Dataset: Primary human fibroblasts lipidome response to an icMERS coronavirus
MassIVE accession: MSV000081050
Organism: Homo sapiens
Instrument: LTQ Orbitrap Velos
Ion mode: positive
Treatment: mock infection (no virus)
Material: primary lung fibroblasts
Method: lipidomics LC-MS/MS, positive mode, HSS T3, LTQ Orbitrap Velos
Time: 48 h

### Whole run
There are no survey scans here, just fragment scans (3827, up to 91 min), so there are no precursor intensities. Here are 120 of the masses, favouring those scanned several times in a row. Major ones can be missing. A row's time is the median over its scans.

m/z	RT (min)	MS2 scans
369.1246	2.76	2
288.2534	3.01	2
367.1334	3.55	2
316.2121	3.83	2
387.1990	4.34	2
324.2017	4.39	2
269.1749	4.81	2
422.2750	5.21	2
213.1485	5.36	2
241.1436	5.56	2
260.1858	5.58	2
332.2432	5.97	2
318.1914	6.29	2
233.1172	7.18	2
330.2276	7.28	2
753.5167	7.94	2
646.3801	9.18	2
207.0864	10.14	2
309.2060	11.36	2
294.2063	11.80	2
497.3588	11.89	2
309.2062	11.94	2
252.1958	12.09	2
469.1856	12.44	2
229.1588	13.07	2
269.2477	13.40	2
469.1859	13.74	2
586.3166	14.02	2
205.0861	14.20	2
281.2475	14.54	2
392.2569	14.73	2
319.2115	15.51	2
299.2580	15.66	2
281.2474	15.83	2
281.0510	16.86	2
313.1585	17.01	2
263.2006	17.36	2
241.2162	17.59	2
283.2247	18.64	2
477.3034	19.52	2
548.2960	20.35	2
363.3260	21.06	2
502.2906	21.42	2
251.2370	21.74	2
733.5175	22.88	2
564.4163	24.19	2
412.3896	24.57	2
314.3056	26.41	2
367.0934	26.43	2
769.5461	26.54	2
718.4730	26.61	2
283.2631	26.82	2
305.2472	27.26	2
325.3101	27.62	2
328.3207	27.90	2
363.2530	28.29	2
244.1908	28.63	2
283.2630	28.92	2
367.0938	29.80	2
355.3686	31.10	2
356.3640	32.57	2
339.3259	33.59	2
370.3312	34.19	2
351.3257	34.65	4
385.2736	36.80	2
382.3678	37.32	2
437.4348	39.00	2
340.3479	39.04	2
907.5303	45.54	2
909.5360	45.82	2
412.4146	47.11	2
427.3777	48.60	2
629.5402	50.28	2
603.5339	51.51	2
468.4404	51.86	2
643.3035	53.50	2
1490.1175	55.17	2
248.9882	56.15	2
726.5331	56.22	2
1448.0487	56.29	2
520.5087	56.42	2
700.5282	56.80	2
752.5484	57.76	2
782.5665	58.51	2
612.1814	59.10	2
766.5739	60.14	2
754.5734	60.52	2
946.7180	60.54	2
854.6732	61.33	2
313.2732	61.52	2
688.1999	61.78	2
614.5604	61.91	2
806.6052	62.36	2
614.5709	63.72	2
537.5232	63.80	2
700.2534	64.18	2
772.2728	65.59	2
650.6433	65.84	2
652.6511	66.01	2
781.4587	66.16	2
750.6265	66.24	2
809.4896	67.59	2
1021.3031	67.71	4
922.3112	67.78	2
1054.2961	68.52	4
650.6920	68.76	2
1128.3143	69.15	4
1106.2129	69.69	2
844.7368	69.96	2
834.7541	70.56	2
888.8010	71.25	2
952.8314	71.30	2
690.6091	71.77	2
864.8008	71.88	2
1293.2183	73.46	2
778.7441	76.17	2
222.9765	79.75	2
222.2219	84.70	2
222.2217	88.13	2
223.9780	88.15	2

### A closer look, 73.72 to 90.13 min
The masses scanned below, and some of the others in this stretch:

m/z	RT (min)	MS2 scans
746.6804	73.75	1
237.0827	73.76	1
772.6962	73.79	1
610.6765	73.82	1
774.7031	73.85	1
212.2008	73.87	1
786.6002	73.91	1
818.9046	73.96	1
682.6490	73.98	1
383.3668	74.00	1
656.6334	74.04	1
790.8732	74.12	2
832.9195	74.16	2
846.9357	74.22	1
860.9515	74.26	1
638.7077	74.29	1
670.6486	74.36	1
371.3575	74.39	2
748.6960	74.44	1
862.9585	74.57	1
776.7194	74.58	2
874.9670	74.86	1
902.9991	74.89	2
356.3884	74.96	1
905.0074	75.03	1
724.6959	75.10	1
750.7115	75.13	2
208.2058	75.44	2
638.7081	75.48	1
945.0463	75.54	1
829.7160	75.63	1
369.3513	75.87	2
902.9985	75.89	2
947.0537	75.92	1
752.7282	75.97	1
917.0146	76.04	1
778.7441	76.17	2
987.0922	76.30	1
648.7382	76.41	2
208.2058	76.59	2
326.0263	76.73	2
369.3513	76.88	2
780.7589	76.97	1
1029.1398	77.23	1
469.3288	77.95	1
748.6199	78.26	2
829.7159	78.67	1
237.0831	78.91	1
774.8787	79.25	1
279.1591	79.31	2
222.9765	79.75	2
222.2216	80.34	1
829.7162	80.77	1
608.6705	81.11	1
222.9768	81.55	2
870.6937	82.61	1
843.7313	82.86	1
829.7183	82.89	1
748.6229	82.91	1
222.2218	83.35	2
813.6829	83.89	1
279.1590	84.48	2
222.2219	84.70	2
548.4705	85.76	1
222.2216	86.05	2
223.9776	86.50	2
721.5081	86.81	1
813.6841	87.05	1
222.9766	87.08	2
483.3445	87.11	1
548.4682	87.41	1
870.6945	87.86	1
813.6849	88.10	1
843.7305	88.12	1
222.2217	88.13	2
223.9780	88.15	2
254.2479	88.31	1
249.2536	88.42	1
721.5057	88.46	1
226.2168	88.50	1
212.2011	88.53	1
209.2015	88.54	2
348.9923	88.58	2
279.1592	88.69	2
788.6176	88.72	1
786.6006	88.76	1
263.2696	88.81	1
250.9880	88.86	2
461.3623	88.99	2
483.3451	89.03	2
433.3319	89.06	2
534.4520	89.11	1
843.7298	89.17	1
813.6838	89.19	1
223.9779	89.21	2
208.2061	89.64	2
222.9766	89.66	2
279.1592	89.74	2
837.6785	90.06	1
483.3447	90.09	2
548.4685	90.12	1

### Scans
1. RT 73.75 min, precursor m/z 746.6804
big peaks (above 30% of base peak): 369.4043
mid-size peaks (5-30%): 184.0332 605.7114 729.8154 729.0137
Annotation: Ion formula probably C51H88NO2+. A better scan would help confirm this. Much of the strong signal is not assigned to this ion.

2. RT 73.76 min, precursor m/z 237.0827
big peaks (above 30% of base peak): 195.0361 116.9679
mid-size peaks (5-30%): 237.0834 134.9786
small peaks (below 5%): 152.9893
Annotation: Likely inorganic or metal-containing ion.

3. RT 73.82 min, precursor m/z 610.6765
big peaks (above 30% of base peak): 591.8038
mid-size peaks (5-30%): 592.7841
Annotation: Likely inorganic or metal-containing ion. A better scan would help confirm this.

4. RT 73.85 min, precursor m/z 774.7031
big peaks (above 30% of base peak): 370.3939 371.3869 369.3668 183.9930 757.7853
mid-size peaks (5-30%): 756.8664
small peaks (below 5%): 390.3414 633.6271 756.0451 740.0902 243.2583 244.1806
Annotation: Ion formula probably C53H90NO2+. What was isolated is the M+2 isotope of that ion.

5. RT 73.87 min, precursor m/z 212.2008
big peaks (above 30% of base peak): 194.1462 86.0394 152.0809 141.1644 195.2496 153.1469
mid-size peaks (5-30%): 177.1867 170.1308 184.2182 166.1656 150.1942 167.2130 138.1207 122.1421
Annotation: Ion formula probably C13H26NO+. Much of the strong signal is not assigned to this ion.

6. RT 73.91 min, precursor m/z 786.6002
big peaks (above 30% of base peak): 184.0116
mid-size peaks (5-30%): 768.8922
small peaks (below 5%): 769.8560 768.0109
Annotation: Ion formula probably C44H85NO8P+.

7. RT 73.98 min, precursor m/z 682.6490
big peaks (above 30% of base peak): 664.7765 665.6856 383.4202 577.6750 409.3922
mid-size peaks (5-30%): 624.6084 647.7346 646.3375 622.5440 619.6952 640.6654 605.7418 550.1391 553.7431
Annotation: Ion formula probably C46H84NO2+. A better scan would help confirm this.

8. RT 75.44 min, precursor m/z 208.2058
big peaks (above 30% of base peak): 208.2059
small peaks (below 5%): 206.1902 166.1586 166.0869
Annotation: Ion formula C14H26N+; adduct and structure open.

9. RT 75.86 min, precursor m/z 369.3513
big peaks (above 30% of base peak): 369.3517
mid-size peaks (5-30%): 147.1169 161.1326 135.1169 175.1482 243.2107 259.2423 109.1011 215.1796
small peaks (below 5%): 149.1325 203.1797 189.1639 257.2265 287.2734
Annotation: Ion formula C27H45+; adduct and structure open. Class: Steroids and steroid derivatives.
Fragment ions:
- m/z 109.1011 C8H13+
- m/z 135.1169 C10H15+
- m/z 147.1169 C11H15+
- m/z 149.1325 C11H17+
- m/z 161.1326 C12H17+
- m/z 175.1482 C13H19+ (C14H26 lost)
- m/z 189.1639 C14H21+ (C13H24 lost)
- m/z 203.1797 C15H23+ (C12H22 lost)
- m/z 215.1796 C16H23+ (C11H22 lost)
- m/z 243.2107 C18H27+ (C9H18 lost)
- m/z 257.2265 C19H29+ (C8H16 lost)
- m/z 259.2423 C19H31+ (C8H14 lost)
- m/z 287.2734 C21H35+ (C6H10 lost)
- m/z 369.3517 C27H45+ (precursor)

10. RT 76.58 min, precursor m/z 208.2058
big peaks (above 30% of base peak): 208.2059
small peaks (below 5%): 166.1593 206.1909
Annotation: Ion formula C14H26N+; adduct and structure open.
Fragment ions:
- m/z 166.1593 C11H20N+ (C3H6 lost)
- m/z 208.2059 C14H26N+ (precursor)

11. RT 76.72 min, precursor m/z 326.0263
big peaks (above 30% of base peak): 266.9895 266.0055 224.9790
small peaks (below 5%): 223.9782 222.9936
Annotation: C12H12N3O4S2+ fits the precursor's mass; [M+H]+ of C12H11N3O4S2. Structure not assigned.
Fragment ions:
- m/z 224.9790 C8H5N2O2S2+ (C4H7NO2 lost)
- m/z 266.0055 C10H8N3O2S2+ (C2H4O2 lost)
- m/z 266.9895 C10H7N2O3S2+ (C2H5NO lost)

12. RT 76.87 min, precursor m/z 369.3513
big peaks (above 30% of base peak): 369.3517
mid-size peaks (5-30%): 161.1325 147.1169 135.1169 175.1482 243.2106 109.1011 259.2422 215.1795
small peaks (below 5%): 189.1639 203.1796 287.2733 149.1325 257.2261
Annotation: Ion formula C27H45+; adduct and structure open. Class: Steroids and steroid derivatives.
Fragment ions:
- m/z 109.1011 C8H13+
- m/z 135.1169 C10H15+
- m/z 147.1169 C11H15+
- m/z 149.1325 C11H17+
- m/z 161.1325 C12H17+
- m/z 175.1482 C13H19+ (C14H26 lost)
- m/z 189.1639 C14H21+ (C13H24 lost)
- m/z 203.1796 C15H23+ (C12H22 lost)
- m/z 215.1795 C16H23+ (C11H22 lost)
- m/z 243.2106 C18H27+ (C9H18 lost)
- m/z 257.2261 C19H29+ (C8H16 lost)
- m/z 259.2422 C19H31+ (C8H14 lost)
- m/z 287.2733 C21H35+ (C6H10 lost)
- m/z 369.3517 C27H45+ (precursor)

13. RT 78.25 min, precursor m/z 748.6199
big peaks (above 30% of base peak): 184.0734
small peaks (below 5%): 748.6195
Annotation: Lipid PC O-34:0 (C42H86NO7P, [M+H]+); chains and positions are not fixed.
Fragment ions:
- m/z 184.0734 C5H15NO4P+
- m/z 748.6195 C42H87NO7P+ (precursor)

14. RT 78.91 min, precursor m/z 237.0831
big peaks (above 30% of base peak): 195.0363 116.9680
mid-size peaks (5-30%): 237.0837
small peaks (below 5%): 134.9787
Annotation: Likely inorganic or metal-containing ion.

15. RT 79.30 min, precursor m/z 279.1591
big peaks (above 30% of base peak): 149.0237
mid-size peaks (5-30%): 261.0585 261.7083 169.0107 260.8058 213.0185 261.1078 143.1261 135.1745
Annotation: Likely formula C16H22O4 ([M+H]+, ion C16H23O4+). Class: Benzene and substituted derivatives.
Ranked candidates for C16H22O4 [M+H]+:
- Octyl hydrogen phthalate, CCCCCCCCOC(=O)c1ccccc1C(=O)O, p=21%
- Dibutyl phthalate, CCCCOC(=O)c1ccccc1C(=O)OCCCC, p=5%
- Diisobutyl phthalate, CC(C)COC(=O)c1ccccc1C(=O)OCC(C)C, p=5%
- not listed, p=69%
Fragment ions:
- m/z 149.0237 C8H5O3+ (C8H18O lost)

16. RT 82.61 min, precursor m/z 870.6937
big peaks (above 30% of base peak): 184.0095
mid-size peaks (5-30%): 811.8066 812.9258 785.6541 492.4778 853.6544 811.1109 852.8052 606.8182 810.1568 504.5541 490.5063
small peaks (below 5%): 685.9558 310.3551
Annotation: Ion formula probably C50H97NO8P+.

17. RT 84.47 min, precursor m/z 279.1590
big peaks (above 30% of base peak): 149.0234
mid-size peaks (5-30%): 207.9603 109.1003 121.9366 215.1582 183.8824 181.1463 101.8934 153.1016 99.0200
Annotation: Likely formula C16H22O4 ([M+H]+, ion C16H23O4+). Class: Benzene and substituted derivatives.
Fragment ions:
- m/z 109.1003 C8H13+ (C8H10O4 lost)
- m/z 149.0234 C8H5O3+ (C8H18O lost)

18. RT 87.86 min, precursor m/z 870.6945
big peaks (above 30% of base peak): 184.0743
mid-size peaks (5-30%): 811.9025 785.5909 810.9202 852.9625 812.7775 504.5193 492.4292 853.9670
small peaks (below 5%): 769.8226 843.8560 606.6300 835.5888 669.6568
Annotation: Level 3: PC 42:2 | C50H96NO8P | [M+H]+. Sum composition; the individual chains are not resolved.
Fragment ions:
- m/z 785.5909 C44H84NO8P+•

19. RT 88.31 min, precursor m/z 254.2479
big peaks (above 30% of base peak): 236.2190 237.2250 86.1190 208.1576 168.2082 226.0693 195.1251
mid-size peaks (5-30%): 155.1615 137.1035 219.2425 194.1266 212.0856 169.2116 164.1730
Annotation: Ion formula probably C16H32NO+. Much of the strong signal is not assigned to this ion.

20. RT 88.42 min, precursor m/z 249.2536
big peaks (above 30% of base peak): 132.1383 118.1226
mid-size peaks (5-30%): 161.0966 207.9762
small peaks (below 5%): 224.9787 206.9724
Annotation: Small ions: 132.1383 C7H18NO+, 118.1226 C6H16NO+. No formula scored well. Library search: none.

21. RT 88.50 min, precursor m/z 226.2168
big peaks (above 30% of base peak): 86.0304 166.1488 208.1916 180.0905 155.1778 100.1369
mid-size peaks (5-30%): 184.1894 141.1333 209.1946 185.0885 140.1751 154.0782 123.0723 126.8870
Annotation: Ion formula probably C14H28NO+. A better scan would help confirm this. Much of the strong signal is not assigned to this ion.

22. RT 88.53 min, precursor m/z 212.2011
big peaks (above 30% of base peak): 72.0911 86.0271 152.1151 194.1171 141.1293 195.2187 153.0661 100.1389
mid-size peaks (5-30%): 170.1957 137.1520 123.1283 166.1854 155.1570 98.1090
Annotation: Ion formula probably C13H26NO+. A better scan would help confirm this. Much of the strong signal is not assigned to this ion.

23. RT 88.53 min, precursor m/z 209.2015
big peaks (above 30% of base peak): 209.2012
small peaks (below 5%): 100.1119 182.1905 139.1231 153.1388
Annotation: Likely formula C13H24N2 ([M+H]+, ion C13H25N2+).
Fragment ions:
- m/z 100.1119 C6H14N+ (C7H11N lost)
- m/z 139.1231 C8H15N2+ (C5H10 lost)
- m/z 153.1388 C9H17N2+ (C4H8 lost)
- m/z 182.1905 C12H24N+ (HCN lost)
- m/z 209.2012 C13H25N2+ (precursor)

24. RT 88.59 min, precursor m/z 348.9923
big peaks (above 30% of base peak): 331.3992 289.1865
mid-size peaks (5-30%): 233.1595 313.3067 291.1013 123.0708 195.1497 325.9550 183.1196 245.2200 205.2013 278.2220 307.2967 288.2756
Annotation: Ion formula probably C8H10KN2O11+. A better scan would help confirm this. Much of the strong signal is not assigned to this ion.

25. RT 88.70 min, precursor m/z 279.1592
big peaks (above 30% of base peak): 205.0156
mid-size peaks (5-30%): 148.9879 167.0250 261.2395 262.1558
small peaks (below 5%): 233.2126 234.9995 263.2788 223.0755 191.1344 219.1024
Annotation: Ion formula C16H23O4+; adduct and structure open. A better scan would help confirm this. Much of the strong signal is not assigned to this ion.

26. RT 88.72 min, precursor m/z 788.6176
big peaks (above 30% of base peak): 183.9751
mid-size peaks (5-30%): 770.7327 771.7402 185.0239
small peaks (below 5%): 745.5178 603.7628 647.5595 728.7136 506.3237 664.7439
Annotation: Ion formula probably C44H87NO8P+. A better scan would help confirm this.

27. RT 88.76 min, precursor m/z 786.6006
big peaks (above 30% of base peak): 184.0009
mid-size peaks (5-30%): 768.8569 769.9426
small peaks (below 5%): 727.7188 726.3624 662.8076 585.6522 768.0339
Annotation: Ion formula probably C44H85NO8P+. Class: Glycerophospholipids.
Fragment ions:
- m/z 184.0009 C3H7NO6P+

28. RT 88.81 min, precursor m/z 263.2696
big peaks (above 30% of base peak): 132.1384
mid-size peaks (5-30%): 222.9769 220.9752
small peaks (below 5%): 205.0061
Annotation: Ion formula probably C14H35N2O2+.
Fragment ions:
- m/z 132.1384 C7H18NO+ (C7H17NO lost)

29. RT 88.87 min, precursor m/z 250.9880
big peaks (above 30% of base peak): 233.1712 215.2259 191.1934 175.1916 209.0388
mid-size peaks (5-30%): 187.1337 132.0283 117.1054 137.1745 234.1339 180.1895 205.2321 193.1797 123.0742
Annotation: Likely inorganic or metal-containing ion. A better scan would help confirm this.

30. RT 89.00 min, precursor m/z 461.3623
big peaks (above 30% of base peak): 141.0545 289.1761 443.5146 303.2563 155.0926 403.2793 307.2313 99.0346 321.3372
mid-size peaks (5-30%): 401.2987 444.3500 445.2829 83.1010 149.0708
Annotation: Ion formula C29H49O4+; adduct and structure open. A better scan would help confirm this. Much of the strong signal is not assigned to this ion.

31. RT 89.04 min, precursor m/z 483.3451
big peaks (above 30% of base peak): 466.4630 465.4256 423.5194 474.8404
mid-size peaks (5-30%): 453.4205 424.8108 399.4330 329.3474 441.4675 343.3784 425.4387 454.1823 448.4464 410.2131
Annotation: Ion formula probably C29H48NaO4+. Another ion of the same compound would help confirm this.

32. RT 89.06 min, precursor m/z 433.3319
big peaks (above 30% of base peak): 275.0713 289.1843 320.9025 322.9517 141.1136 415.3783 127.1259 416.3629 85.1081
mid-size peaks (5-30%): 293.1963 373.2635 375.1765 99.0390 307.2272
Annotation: Ion formula probably C27H45O4+. A better scan would help confirm this. Much of the strong signal is not assigned to this ion.

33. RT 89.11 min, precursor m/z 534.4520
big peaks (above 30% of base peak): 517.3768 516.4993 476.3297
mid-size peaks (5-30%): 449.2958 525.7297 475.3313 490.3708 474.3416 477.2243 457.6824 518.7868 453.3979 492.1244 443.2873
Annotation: Ion formula probably C33H60NO4+. A better scan would help confirm this.

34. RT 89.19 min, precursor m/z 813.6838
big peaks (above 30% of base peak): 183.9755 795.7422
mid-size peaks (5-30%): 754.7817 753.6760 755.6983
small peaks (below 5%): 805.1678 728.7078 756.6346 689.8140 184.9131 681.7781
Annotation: Ion formula probably C47H94N2O6P+.

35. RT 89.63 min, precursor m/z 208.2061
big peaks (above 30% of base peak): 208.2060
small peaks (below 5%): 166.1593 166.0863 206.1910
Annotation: Ion formula C14H26N+; adduct and structure open.

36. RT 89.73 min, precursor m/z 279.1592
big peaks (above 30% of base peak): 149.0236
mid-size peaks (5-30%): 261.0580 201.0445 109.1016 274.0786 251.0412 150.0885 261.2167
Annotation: Likely formula C16H22O4 ([M+H]+, ion C16H23O4+). Class: Benzene and substituted derivatives.
Ranked candidates for C16H22O4 [M+H]+:
- Dibutyl phthalate, CCCCOC(=O)c1ccccc1C(=O)OCCCC, p=35%
- Diisobutyl phthalate, CC(C)COC(=O)c1ccccc1C(=O)OCC(C)C, p=3%
- not listed, p=62%
Fragment ions:
- m/z 109.1016 C8H13+ (C8H10O4 lost)
- m/z 149.0236 C8H5O3+ (C8H18O lost)

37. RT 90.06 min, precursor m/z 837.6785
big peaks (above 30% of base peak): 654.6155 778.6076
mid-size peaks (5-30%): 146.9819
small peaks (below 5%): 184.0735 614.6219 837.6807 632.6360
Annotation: Likely the lipid SM 42:1;O2 (C47H95N2O6P, [M+Na]+).
Fragment ions:
- m/z 146.9819 C2H5NaO4P+
- m/z 778.6076 C44H86NNaO6P+ (C3H9N lost)
- m/z 837.6807 C47H95N2NaO6P+ (precursor)

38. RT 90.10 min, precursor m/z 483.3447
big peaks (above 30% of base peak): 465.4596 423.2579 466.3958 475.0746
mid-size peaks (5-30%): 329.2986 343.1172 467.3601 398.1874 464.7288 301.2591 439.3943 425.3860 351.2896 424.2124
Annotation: Ion formula probably C29H48NaO4+. Another ion of the same compound would help confirm this.

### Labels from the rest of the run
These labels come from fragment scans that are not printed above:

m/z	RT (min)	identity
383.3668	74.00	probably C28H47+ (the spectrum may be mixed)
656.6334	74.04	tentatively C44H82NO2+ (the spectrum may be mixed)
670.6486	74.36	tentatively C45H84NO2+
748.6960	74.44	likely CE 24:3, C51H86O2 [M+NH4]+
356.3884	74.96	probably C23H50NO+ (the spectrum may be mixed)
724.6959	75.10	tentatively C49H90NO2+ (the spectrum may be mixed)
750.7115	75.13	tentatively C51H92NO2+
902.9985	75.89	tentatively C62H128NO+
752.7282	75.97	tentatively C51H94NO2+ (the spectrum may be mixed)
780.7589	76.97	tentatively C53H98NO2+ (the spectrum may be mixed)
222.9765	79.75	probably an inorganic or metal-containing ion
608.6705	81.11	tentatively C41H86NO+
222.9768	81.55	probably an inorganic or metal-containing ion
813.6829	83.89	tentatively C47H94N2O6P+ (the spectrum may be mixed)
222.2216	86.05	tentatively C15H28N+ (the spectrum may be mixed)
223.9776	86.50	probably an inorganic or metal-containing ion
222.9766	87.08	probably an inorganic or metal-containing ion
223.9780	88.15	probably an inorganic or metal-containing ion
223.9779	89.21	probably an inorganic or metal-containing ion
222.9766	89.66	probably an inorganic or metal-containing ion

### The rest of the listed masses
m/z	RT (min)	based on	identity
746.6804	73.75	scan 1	tentatively C51H88NO2+ (the spectrum may be mixed)
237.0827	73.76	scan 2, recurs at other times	probably an inorganic or metal-containing ion (perhaps background, or a peak's tail)
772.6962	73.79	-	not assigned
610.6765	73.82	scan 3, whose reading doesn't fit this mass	not assigned
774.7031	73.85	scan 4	perhaps an isotope peak of C53H90NO2+
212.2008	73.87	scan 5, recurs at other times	tentatively C13H26NO+ (the spectrum may be mixed) (perhaps background, or a peak's tail)
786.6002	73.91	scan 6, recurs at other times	tentatively C44H85NO8P+ (perhaps background, or a peak's tail)
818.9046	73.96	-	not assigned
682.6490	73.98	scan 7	tentatively C46H84NO2+
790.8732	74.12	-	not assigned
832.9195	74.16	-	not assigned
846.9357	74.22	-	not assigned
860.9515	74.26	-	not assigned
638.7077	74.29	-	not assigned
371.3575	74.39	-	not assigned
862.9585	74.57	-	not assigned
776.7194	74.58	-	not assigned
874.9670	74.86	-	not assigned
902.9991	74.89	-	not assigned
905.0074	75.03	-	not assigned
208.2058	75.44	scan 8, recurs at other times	probably C14H26N+ (perhaps background, or a peak's tail)
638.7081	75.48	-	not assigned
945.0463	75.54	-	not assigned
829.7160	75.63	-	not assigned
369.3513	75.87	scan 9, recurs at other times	C27H45+ (perhaps background, or a peak's tail)
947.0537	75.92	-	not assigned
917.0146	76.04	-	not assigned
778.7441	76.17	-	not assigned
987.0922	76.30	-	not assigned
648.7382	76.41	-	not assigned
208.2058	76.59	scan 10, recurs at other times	C14H26N+ (perhaps background, or a peak's tail)
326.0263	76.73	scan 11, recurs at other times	probably C12H11N3O4S2 [M+H]+ (perhaps background, or a peak's tail)
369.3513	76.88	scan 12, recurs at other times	C27H45+ (perhaps background, or a peak's tail)
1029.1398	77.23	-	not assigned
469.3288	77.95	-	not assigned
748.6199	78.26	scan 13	PC O-34:0, C42H86NO7P [M+H]+
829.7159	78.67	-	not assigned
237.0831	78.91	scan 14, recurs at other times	probably an inorganic or metal-containing ion (perhaps background, or a peak's tail)
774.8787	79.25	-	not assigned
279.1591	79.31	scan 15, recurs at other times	probably C16H22O4 [M+H]+ (perhaps background, or a peak's tail)
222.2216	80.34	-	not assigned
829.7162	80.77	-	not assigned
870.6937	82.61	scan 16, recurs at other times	tentatively C50H97NO8P+ (perhaps background, or a peak's tail)
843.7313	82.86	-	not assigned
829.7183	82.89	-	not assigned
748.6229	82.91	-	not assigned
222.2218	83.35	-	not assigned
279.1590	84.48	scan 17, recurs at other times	probably C16H22O4 [M+H]+ (perhaps background, or a peak's tail)
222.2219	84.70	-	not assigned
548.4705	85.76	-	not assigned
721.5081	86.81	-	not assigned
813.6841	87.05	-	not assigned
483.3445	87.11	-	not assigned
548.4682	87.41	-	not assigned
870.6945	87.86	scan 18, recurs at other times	PC 42:2, C50H96NO8P [M+H]+ (perhaps background, or a peak's tail)
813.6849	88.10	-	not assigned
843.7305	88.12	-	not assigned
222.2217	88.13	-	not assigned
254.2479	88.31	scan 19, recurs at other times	tentatively C16H32NO+ (the spectrum may be mixed) (perhaps background, or a peak's tail)
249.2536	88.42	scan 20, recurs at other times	not assigned (perhaps background, or a peak's tail)
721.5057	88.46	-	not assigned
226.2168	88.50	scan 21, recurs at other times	tentatively C14H28NO+ (the spectrum may be mixed) (perhaps background, or a peak's tail)
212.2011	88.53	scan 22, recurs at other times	tentatively C13H26NO+ (the spectrum may be mixed) (perhaps background, or a peak's tail)
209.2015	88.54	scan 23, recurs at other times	probably C13H24N2 [M+H]+ (perhaps background, or a peak's tail)
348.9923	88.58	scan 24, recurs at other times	tentatively C8H10KN2O11+ (the spectrum may be mixed) (perhaps background, or a peak's tail)
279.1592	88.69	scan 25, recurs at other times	probably C16H23O4+ (the spectrum may be mixed) (perhaps background, or a peak's tail)
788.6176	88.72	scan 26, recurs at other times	tentatively C44H87NO8P+ (perhaps background, or a peak's tail)
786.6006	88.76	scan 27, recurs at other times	tentatively C44H85NO8P+ (perhaps background, or a peak's tail)
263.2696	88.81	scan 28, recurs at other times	tentatively C14H35N2O2+ (perhaps background, or a peak's tail)
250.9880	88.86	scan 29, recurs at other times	probably an inorganic or metal-containing ion (perhaps background, or a peak's tail)
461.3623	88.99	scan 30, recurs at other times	probably C29H49O4+ (the spectrum may be mixed) (perhaps background, or a peak's tail)
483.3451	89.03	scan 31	tentatively C29H48NaO4+
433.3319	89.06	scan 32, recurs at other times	tentatively C27H45O4+ (the spectrum may be mixed) (perhaps background, or a peak's tail)
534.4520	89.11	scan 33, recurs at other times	tentatively C33H60NO4+ (perhaps background, or a peak's tail)
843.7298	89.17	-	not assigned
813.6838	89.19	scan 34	tentatively C47H94N2O6P+
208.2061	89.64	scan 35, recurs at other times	probably C14H26N+ (perhaps background, or a peak's tail)
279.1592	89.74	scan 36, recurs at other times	probably C16H22O4 [M+H]+ (perhaps background, or a peak's tail)
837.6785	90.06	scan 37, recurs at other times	likely SM 42:1;O2, C47H95N2O6P [M+Na]+ (perhaps background, or a peak's tail)
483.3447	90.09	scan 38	tentatively C29H48NaO4+
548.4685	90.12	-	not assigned